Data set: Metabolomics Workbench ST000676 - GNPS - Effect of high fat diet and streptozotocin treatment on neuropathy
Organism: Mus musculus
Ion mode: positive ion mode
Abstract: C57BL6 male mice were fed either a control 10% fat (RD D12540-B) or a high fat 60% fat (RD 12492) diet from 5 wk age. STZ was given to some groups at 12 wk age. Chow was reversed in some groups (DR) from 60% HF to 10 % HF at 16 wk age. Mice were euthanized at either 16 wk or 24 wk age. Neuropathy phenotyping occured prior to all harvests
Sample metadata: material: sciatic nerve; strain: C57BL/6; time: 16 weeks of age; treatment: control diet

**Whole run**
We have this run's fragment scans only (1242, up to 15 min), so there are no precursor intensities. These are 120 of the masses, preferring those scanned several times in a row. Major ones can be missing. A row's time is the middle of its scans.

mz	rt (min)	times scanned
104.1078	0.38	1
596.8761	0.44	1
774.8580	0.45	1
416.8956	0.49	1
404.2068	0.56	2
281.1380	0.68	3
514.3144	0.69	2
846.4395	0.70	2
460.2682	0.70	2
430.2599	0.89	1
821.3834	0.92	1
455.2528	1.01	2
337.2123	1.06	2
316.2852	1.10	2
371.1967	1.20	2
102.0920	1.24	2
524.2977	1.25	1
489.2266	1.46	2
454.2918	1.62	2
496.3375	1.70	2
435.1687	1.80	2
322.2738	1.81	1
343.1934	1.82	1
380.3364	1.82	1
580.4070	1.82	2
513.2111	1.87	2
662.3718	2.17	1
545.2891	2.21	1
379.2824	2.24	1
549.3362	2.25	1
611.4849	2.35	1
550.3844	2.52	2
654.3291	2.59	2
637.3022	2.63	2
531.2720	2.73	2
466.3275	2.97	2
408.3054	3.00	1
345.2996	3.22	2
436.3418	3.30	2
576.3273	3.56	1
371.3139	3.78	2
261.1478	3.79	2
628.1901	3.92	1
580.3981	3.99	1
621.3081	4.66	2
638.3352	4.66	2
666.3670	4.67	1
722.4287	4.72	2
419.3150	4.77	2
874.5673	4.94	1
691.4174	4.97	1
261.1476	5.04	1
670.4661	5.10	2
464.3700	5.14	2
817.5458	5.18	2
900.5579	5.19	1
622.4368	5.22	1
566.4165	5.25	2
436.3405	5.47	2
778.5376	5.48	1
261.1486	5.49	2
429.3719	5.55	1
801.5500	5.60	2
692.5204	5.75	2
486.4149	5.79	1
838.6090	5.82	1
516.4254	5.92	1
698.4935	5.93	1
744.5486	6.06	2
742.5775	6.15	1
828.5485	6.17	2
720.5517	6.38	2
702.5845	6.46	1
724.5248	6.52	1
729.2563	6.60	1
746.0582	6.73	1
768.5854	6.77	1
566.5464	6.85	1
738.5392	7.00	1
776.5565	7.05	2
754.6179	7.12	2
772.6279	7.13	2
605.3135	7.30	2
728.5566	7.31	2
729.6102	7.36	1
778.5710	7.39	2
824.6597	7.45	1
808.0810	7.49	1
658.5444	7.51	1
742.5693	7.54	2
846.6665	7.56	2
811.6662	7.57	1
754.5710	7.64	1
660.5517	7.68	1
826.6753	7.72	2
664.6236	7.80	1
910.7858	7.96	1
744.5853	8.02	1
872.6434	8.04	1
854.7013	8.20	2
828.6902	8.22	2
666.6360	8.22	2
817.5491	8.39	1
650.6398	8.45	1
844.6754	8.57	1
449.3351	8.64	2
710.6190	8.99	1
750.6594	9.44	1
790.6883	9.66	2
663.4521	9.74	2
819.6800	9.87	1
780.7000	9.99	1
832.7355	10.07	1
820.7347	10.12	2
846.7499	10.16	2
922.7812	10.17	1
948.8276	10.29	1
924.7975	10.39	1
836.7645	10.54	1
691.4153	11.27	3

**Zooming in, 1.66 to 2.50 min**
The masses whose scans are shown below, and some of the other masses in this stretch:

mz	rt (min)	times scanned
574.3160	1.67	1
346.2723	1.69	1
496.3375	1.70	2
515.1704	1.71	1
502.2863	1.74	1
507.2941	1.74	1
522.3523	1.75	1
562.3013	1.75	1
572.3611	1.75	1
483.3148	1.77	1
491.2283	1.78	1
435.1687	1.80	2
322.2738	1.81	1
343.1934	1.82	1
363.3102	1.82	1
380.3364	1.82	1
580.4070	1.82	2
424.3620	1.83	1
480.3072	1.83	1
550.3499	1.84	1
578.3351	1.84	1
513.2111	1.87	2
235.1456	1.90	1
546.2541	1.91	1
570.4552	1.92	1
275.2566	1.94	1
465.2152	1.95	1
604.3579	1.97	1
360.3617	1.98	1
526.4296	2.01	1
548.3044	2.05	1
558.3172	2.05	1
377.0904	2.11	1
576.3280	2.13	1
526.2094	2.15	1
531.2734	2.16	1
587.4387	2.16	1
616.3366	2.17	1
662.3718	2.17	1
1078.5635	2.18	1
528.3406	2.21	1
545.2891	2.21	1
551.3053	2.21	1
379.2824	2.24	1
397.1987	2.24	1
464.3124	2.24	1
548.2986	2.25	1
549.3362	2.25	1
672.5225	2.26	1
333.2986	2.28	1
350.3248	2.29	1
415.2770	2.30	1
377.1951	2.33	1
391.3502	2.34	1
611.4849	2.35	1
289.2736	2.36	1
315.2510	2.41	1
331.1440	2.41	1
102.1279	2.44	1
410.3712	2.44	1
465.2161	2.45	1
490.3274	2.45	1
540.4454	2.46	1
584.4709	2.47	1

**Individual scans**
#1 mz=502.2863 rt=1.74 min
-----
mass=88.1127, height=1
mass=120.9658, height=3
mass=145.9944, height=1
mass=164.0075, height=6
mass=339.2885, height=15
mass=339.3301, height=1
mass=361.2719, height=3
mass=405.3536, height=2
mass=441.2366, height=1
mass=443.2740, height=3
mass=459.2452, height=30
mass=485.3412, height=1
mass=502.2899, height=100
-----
C23H46NO7P, seen as [M+Na]+: LPE 18:1. Double-bond position and branching are not determined. Compound class: lysophosphatidylethanolamine.
Peak formulas, by exact mass: 164.0075: C2H8NNaO4P+ | 361.2719: C21H38NaO3+ | 441.2366: C21H39NaO6P+ loss of C2H7NO | 459.2452: C21H41NaO7P+ loss of C2H5N | 502.2899: C23H46NNaO7P+ precursor

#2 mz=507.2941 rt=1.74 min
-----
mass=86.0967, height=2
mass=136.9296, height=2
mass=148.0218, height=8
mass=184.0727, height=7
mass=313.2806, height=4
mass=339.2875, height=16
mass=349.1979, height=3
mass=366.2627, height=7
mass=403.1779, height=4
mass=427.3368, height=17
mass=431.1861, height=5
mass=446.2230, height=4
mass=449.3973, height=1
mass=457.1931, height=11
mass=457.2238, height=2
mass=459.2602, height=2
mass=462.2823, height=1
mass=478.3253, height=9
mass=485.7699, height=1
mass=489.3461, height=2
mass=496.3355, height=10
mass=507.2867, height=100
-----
Losses from the precursor: SO3 to 427.3368. Small ions: 86.0967 C5H12N+. No formula scored well. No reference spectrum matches.

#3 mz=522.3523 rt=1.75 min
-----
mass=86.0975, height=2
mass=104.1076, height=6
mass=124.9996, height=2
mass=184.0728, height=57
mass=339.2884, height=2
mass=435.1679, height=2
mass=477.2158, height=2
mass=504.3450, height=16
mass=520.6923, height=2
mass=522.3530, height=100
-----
lysophosphatidylcholine; LPC 18:1; C26H52NO7P; [M+H]+. The chain is known only by its carbons and double bonds.
Peak formulas, by exact mass: 104.1076: C5H14NO+ | 124.9996: C2H6O4P+ | 184.0728: C5H15NO4P+ | 504.3450: C26H51NO6P+ loss of H2O | 522.3530: C26H53NO7P+ precursor

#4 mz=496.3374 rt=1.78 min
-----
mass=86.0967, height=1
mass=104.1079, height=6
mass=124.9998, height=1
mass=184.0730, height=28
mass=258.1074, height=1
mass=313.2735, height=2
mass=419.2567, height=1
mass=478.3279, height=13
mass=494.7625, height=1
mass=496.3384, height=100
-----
Lipid: LPC 16:0 (C24H50NO7P, [M+H]+).
Peak formulas, by exact mass: 104.1079: C5H14NO+ | 124.9998: C2H6O4P+ | 184.0730: C5H15NO4P+ | 313.2735: C19H37O3+ | 478.3279: C24H49NO6P+ loss of H2O | 496.3384: C24H51NO7P+ precursor

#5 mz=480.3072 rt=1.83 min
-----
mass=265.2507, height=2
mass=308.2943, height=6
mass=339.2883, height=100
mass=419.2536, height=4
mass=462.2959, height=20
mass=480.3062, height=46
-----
LPE 18:1, C23H46NO7P, [M+H]+; lysophosphatidylethanolamine by its class-specific fragments.
Peak formulas, by exact mass: 308.2943: C20H38NO+ | 339.2883: C21H39O3+ | 419.2536: C21H40O6P+ loss of C2H7NO | 462.2959: C23H45NO6P+ loss of H2O | 480.3062: C23H47NO7P+ precursor

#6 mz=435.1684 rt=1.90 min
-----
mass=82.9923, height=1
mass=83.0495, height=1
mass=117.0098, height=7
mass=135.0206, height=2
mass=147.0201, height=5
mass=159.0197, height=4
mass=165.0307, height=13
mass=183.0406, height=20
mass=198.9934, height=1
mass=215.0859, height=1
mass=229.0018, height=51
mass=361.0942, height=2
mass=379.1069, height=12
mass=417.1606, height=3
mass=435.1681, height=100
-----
Likely formula C19H32O7P2 ([M+H]+, ion C19H33O7P2+). (p = 0.95). Class: Benzene and substituted derivatives.
Peak formulas, by exact mass: 147.0201: C5H8O3P+ | 159.0197: C6H8O3P+ | 165.0307: C5H10O4P+ | 229.0018: C5H11O6P2+ | 379.1069: C15H25O7P2+ loss of C4H8 | 417.1606: C19H31O6P2+ loss of H2O | 435.1681: C19H33O7P2+ precursor
Structure candidates for C19H32O7P2 [M+H]+, most likely first: 20% CC(C)(C)c1ccc(OP2OCC(CO)(COP(O)O)CO2)c(C(C)(C)C)c1 (in silico) | 80% something else

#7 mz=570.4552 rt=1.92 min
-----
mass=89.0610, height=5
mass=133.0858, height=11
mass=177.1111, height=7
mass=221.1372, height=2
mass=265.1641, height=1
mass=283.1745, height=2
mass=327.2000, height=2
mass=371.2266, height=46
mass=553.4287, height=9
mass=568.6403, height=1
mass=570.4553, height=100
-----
Likely formula C29H60O9 ([M+NH4]+, ion C29H64NO9+). (p = 0.96). Class: Organooxygen compounds.
Peak formulas, by exact mass: 133.0858: C6H13O3+ | 177.1111: C8H17O4+ | 221.1372: C10H21O5+ | 327.2000: C14H31O8+ | 371.2266: C16H35O9+ | 553.4287: C29H61O9+ loss of NH3 | 570.4553: C29H64NO9+ precursor
Structure candidates for C29H60O9 [M+NH4]+, most likely first: 23% CCCCCCCCCCCC(C)OCCOCCOCCOCCOCCOCCOCCOCCO | 6% CCCCCCCCCCCCCOCCOCCOCCOCCOCCOCCOCCOCCO | 3% CCCCCCC(CCCCCC)OCCOCCOCCOCCOCCOCCOCCOCCO (in silico) | 68% something else

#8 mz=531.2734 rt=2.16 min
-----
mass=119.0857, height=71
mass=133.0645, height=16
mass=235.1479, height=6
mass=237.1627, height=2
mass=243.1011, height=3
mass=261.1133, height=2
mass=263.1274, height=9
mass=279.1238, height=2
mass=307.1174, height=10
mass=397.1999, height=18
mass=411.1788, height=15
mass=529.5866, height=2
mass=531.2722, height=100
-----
Small ions: 119.0857 C9H11+. Candidate ion formulas, none certain: C33H39O6+ 0.20. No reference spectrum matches.

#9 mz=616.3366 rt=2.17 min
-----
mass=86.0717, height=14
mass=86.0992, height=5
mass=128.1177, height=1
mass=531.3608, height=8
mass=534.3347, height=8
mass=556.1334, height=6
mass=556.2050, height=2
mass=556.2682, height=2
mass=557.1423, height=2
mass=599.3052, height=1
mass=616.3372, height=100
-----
Ion formula probably C36H46N3O6+. (p = 0.50).
Peak formulas, by exact mass: 86.0717: C3H8N3+ | 128.1177: C6H14N3+ | 534.3347: C32H44N3O4+ loss of C4H2O2 | 556.2682: C34H38NO6+ loss of C2H8N2 | 616.3372: C36H46N3O6+ precursor

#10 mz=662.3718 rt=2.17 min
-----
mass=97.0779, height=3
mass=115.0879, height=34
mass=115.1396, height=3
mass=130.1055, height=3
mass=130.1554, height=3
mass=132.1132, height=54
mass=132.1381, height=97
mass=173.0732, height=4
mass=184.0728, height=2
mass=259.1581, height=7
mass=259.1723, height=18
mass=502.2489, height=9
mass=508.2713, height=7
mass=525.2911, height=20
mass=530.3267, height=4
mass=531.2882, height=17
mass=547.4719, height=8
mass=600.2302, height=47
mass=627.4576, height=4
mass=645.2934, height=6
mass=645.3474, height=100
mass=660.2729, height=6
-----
Losses from the precursor: NH3 to 645.3474. Candidate ion formulas, none certain: C32H56NO13+ 0.55; C37H52N5O4S+ 0.10; C39H50F2N3O4+ 0.09. Under C32H56NO13+: peaks explained: 645.3474 C32H53O13+, 525.2911 C24H45O12+, 508.2713 C23H42NO11+, 502.2489 C20H40NO13+. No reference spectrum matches.

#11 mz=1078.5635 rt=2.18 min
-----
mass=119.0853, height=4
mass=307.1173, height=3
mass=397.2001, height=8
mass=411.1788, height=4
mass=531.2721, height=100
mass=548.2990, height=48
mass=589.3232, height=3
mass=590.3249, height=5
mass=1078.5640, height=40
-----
Ion formula probably C66H80NO12+. Another ion of the same compound would help confirm this. Some main peaks are unassigned, so the spectrum may be mixed.

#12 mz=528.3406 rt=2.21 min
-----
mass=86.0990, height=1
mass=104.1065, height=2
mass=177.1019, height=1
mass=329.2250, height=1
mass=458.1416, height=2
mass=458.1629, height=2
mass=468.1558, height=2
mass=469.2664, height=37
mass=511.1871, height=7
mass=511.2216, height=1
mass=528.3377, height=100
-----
Losses from the precursor: C3H9N to 469.2664. Small ions: 104.1065 C5H14NO+. No formula scored well. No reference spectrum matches.

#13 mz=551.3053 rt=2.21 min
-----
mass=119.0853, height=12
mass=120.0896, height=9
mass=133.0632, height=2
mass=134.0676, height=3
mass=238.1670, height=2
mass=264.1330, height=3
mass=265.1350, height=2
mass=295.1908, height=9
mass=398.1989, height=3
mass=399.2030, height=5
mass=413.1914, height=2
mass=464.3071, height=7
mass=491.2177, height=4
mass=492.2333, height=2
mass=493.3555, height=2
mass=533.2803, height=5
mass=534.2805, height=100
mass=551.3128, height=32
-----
Losses from the precursor: NH3 to 534.2805. Small ions: 119.0853 C9H11+. No formula scored well. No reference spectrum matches.

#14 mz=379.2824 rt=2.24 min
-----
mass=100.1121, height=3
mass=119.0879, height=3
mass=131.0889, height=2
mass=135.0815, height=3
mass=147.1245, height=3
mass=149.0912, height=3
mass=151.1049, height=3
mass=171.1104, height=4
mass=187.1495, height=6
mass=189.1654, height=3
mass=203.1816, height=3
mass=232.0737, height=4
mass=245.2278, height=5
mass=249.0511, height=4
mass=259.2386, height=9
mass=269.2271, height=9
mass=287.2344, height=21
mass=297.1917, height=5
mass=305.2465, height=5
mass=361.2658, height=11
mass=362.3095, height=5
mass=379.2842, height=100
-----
Likely formula C23H38O4 ([M+H]+, ion C23H39O4+).

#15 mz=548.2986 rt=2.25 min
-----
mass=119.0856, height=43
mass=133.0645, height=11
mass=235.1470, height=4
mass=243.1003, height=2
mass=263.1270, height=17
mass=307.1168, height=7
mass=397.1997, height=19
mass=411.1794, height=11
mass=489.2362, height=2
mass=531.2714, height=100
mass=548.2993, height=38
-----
Likely formula C33H38O6 ([M+NH4]+, ion C33H42NO6+). (p = 0.90).
Peak formulas, by exact mass: 119.0856: C9H11+ | 133.0645: C9H9O+ | 263.1270: C15H19O4+ | 307.1168: C16H19O6+ | 397.1997: C24H29O5+ | 411.1794: C24H27O6+ | 531.2714: C33H39O6+ loss of NH3 | 548.2993: C33H42NO6+ precursor

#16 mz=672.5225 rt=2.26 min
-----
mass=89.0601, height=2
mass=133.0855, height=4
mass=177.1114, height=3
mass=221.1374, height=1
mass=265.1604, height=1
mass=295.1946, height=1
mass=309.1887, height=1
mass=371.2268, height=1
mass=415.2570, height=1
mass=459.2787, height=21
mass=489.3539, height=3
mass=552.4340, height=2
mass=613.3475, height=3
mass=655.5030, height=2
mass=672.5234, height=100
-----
Likely formula C34H70O11 ([M+NH4]+, ion C34H74NO11+). (p = 0.86). Class: Organooxygen compounds.
Peak formulas, by exact mass: 89.0601: C4H9O2+ | 133.0855: C6H13O3+ | 177.1114: C8H17O4+ | 221.1374: C10H21O5+ | 459.2787: C20H43O11+ | 655.5030: C34H71O11+ loss of NH3 | 672.5234: C34H74NO11+ precursor
Structure candidates for C34H70O11 [M+NH4]+, most likely first: 35% CCCCCCCCCCCCCCOCCOCCOCCOCCOCCOCCOCCOCCOCCOCCO | 5% CCCCCCCCCCCCC(C)OCCOCCOCCOCCOCCOCCOCCOCCOCCOCCO (in silico) | 60% something else

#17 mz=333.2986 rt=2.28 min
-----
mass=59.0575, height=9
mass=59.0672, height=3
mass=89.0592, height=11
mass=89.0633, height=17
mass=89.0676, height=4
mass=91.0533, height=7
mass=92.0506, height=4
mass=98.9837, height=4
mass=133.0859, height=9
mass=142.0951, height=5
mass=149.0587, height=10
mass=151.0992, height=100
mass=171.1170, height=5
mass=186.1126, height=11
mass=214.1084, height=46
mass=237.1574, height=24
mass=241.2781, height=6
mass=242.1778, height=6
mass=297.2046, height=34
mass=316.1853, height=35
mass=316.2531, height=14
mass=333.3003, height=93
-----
Composition C19H41O4+; not identified further. Another ion of the same compound would help confirm this.

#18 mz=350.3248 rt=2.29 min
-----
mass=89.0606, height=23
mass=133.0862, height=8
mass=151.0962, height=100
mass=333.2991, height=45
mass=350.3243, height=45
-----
[M+NH4]+ of C19H40O4; a weak lead is 2-[2-(2-tridecoxyethoxy)ethoxy]ethanol, CCCCCCCCCCCCCOCCOCCOCCO or something close to it. (p = 0.51). Class: Organooxygen compounds.
Peak formulas, by exact mass: 151.0962: C6H15O4+ | 333.2991: C19H41O4+ loss of NH3 | 350.3243: C19H44NO4+ precursor

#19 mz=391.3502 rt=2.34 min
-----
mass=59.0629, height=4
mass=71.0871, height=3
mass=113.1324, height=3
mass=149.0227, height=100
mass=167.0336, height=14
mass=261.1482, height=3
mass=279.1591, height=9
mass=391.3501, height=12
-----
Ion formula probably C21H47N2O4+. Another ion of the same compound would help confirm this.

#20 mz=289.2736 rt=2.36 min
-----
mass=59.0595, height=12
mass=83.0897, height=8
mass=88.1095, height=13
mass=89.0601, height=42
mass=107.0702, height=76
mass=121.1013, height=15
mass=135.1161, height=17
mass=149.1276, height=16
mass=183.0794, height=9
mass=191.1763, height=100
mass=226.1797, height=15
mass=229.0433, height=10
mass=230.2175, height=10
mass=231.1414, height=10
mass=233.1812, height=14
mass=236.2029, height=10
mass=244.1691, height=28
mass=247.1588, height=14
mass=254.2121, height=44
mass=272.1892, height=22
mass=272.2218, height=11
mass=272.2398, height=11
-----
Ion formula probably C17H37O3+. Another ion of the same compound would help confirm this.

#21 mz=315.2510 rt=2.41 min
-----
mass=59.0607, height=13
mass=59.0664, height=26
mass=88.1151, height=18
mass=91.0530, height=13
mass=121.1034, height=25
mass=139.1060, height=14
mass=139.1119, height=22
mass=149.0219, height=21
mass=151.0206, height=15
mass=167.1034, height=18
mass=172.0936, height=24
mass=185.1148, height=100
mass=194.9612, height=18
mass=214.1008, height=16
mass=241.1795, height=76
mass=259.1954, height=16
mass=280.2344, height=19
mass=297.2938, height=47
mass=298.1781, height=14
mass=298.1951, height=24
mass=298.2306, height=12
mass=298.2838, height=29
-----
Small ions: 59.0607 C2H7N2+. No formula scored well. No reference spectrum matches.

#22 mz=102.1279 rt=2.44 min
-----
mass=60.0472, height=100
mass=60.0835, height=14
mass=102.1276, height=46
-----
Ion formula probably C6H16N+.

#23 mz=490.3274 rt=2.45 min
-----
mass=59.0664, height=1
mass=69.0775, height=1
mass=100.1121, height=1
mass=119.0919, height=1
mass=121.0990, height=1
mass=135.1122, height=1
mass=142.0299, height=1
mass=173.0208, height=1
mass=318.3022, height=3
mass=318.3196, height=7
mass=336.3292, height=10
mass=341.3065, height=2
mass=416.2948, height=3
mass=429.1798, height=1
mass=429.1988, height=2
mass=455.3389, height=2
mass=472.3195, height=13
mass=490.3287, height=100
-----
Losses from the precursor: H2O to 472.3195. Small ions: 135.1122 C5H15N2O2+. No formula scored well. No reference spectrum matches.

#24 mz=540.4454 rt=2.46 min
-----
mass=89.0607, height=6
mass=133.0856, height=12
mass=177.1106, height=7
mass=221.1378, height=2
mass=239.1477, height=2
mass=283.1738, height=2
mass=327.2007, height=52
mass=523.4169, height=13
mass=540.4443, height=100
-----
Likely formula C28H58O8 ([M+NH4]+, ion C28H62NO8+). (p = 0.87).
Peak formulas, by exact mass: 327.2007: C14H31O8+ | 523.4169: C28H59O8+ loss of NH3 | 540.4443: C28H62NO8+ precursor
Structure candidates for C28H58O8 [M+NH4]+, most likely first: 26% CCCCCCCCCCCCCCOCCOCCOCCOCCOCCOCCOCCO | 6% CCCCCCCCCCCCC(C)OCCOCCOCCOCCOCCOCCOCCO (in silico) | 68% something else

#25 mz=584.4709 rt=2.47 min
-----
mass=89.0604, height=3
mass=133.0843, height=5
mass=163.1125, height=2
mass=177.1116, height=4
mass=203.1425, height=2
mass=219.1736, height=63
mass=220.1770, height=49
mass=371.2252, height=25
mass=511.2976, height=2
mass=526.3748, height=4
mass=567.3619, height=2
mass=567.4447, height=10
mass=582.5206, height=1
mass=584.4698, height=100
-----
[M+NH4]+ of C30H62O9; probably CCCCCCCCCCCCCCOCCOCCOCCOCCOCCOCCOCCOCCO or a near isomer. (p = 0.73). Class: Organooxygen compounds.
Peak formulas, by exact mass: 89.0604: C4H9O2+ | 177.1116: C8H17O4+ | 219.1736: C15H23O+ | 371.2252: C16H35O9+ | 567.4447: C30H63O9+ loss of NH3 | 584.4698: C30H66NO9+ precursor

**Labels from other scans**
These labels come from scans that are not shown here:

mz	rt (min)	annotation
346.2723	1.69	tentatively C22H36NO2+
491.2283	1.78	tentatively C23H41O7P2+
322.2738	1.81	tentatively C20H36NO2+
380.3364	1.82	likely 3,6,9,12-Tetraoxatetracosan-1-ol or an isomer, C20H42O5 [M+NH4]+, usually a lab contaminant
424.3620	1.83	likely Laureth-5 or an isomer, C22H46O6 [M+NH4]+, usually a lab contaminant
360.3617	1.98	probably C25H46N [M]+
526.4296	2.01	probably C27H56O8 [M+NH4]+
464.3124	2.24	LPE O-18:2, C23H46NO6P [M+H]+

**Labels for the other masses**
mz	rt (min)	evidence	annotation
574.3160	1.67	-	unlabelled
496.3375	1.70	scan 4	LPC 16:0, C24H50NO7P [M+H]+
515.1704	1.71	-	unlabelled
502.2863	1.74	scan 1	putatively LPE 18:1, C23H46NO7P [M+Na]+
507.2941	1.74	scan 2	unlabelled
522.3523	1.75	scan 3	LPC 18:1, C26H52NO7P [M+H]+
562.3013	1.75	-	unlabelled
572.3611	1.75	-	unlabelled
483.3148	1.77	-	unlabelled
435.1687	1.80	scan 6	probably C19H32O7P2 [M+H]+
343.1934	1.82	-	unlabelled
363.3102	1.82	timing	probably [M+H]+ of the molecule that gives 380.3364 (likely 3,6,9,12-Tetraoxatetracosan-1-ol or an isomer), usually a lab contaminant
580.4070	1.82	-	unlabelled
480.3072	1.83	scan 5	LPE 18:1, C23H46NO7P [M+H]+
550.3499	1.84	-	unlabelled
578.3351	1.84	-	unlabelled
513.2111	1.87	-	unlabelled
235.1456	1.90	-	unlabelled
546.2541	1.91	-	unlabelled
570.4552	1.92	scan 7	probably C29H60O9 [M+NH4]+
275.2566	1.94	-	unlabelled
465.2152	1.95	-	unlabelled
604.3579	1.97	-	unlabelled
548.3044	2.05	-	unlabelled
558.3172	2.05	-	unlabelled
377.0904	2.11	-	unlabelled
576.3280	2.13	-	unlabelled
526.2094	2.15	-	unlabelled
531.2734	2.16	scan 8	unlabelled
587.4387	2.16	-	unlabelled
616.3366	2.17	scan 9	tentatively C36H46N3O6+
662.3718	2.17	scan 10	unlabelled
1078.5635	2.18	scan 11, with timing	probably [2M+NH4]+ of the molecule that gives 548.2986 (C33H38O6)
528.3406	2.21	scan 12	unlabelled
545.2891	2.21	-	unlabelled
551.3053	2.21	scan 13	unlabelled
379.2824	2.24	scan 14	probably C23H38O4 [M+H]+
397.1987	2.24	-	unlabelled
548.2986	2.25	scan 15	probably C33H38O6 [M+NH4]+
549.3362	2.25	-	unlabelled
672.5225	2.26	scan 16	probably C34H70O11 [M+NH4]+
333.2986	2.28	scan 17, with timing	probably [M+H]+ of the molecule that gives 350.3248 (tentatively 2-[2-(2-tridecoxyethoxy)ethoxy]ethanol or an isomer), usually a lab contaminant
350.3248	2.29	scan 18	tentatively 2-[2-(2-tridecoxyethoxy)ethoxy]ethanol or an isomer, C19H40O4 [M+NH4]+, usually a lab contaminant
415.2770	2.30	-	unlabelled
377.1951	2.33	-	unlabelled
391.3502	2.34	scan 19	tentatively C21H47N2O4+
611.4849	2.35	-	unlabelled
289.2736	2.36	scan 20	tentatively C17H37O3+
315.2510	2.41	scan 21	unlabelled
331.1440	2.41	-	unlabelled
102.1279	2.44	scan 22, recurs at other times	tentatively C6H16N+ (perhaps background, or a peak's tail)
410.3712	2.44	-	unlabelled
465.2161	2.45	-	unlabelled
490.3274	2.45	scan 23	unlabelled
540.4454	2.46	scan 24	probably C28H58O8 [M+NH4]+, in a PEG-type series, so probably a contaminant
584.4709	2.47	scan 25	likely CCCCCCCCCCCCCCOCCOCCOCCOCCOCCOCCOCCOCCO or an isomer, C30H62O9 [M+NH4]+, usually a lab contaminant

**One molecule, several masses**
- At 1.82 min, 2 masses probably come from one molecule, likely 3,6,9,12-Tetraoxatetracosan-1-ol or an isomer (C20H42O5), usually a lab contaminant: 380.3364 [M+NH4]+ and 363.3102 [M+H]+.
- At 2.25 min, 2 masses probably come from one molecule, C33H38O6: 548.2986 [M+NH4]+ and 1078.5635 [2M+NH4]+.
- At 2.29 min, 2 masses probably come from one molecule, tentatively 2-[2-(2-tridecoxyethoxy)ethoxy]ethanol or an isomer (C19H40O4), usually a lab contaminant: 350.3248 [M+NH4]+ and 333.2986 [M+H]+.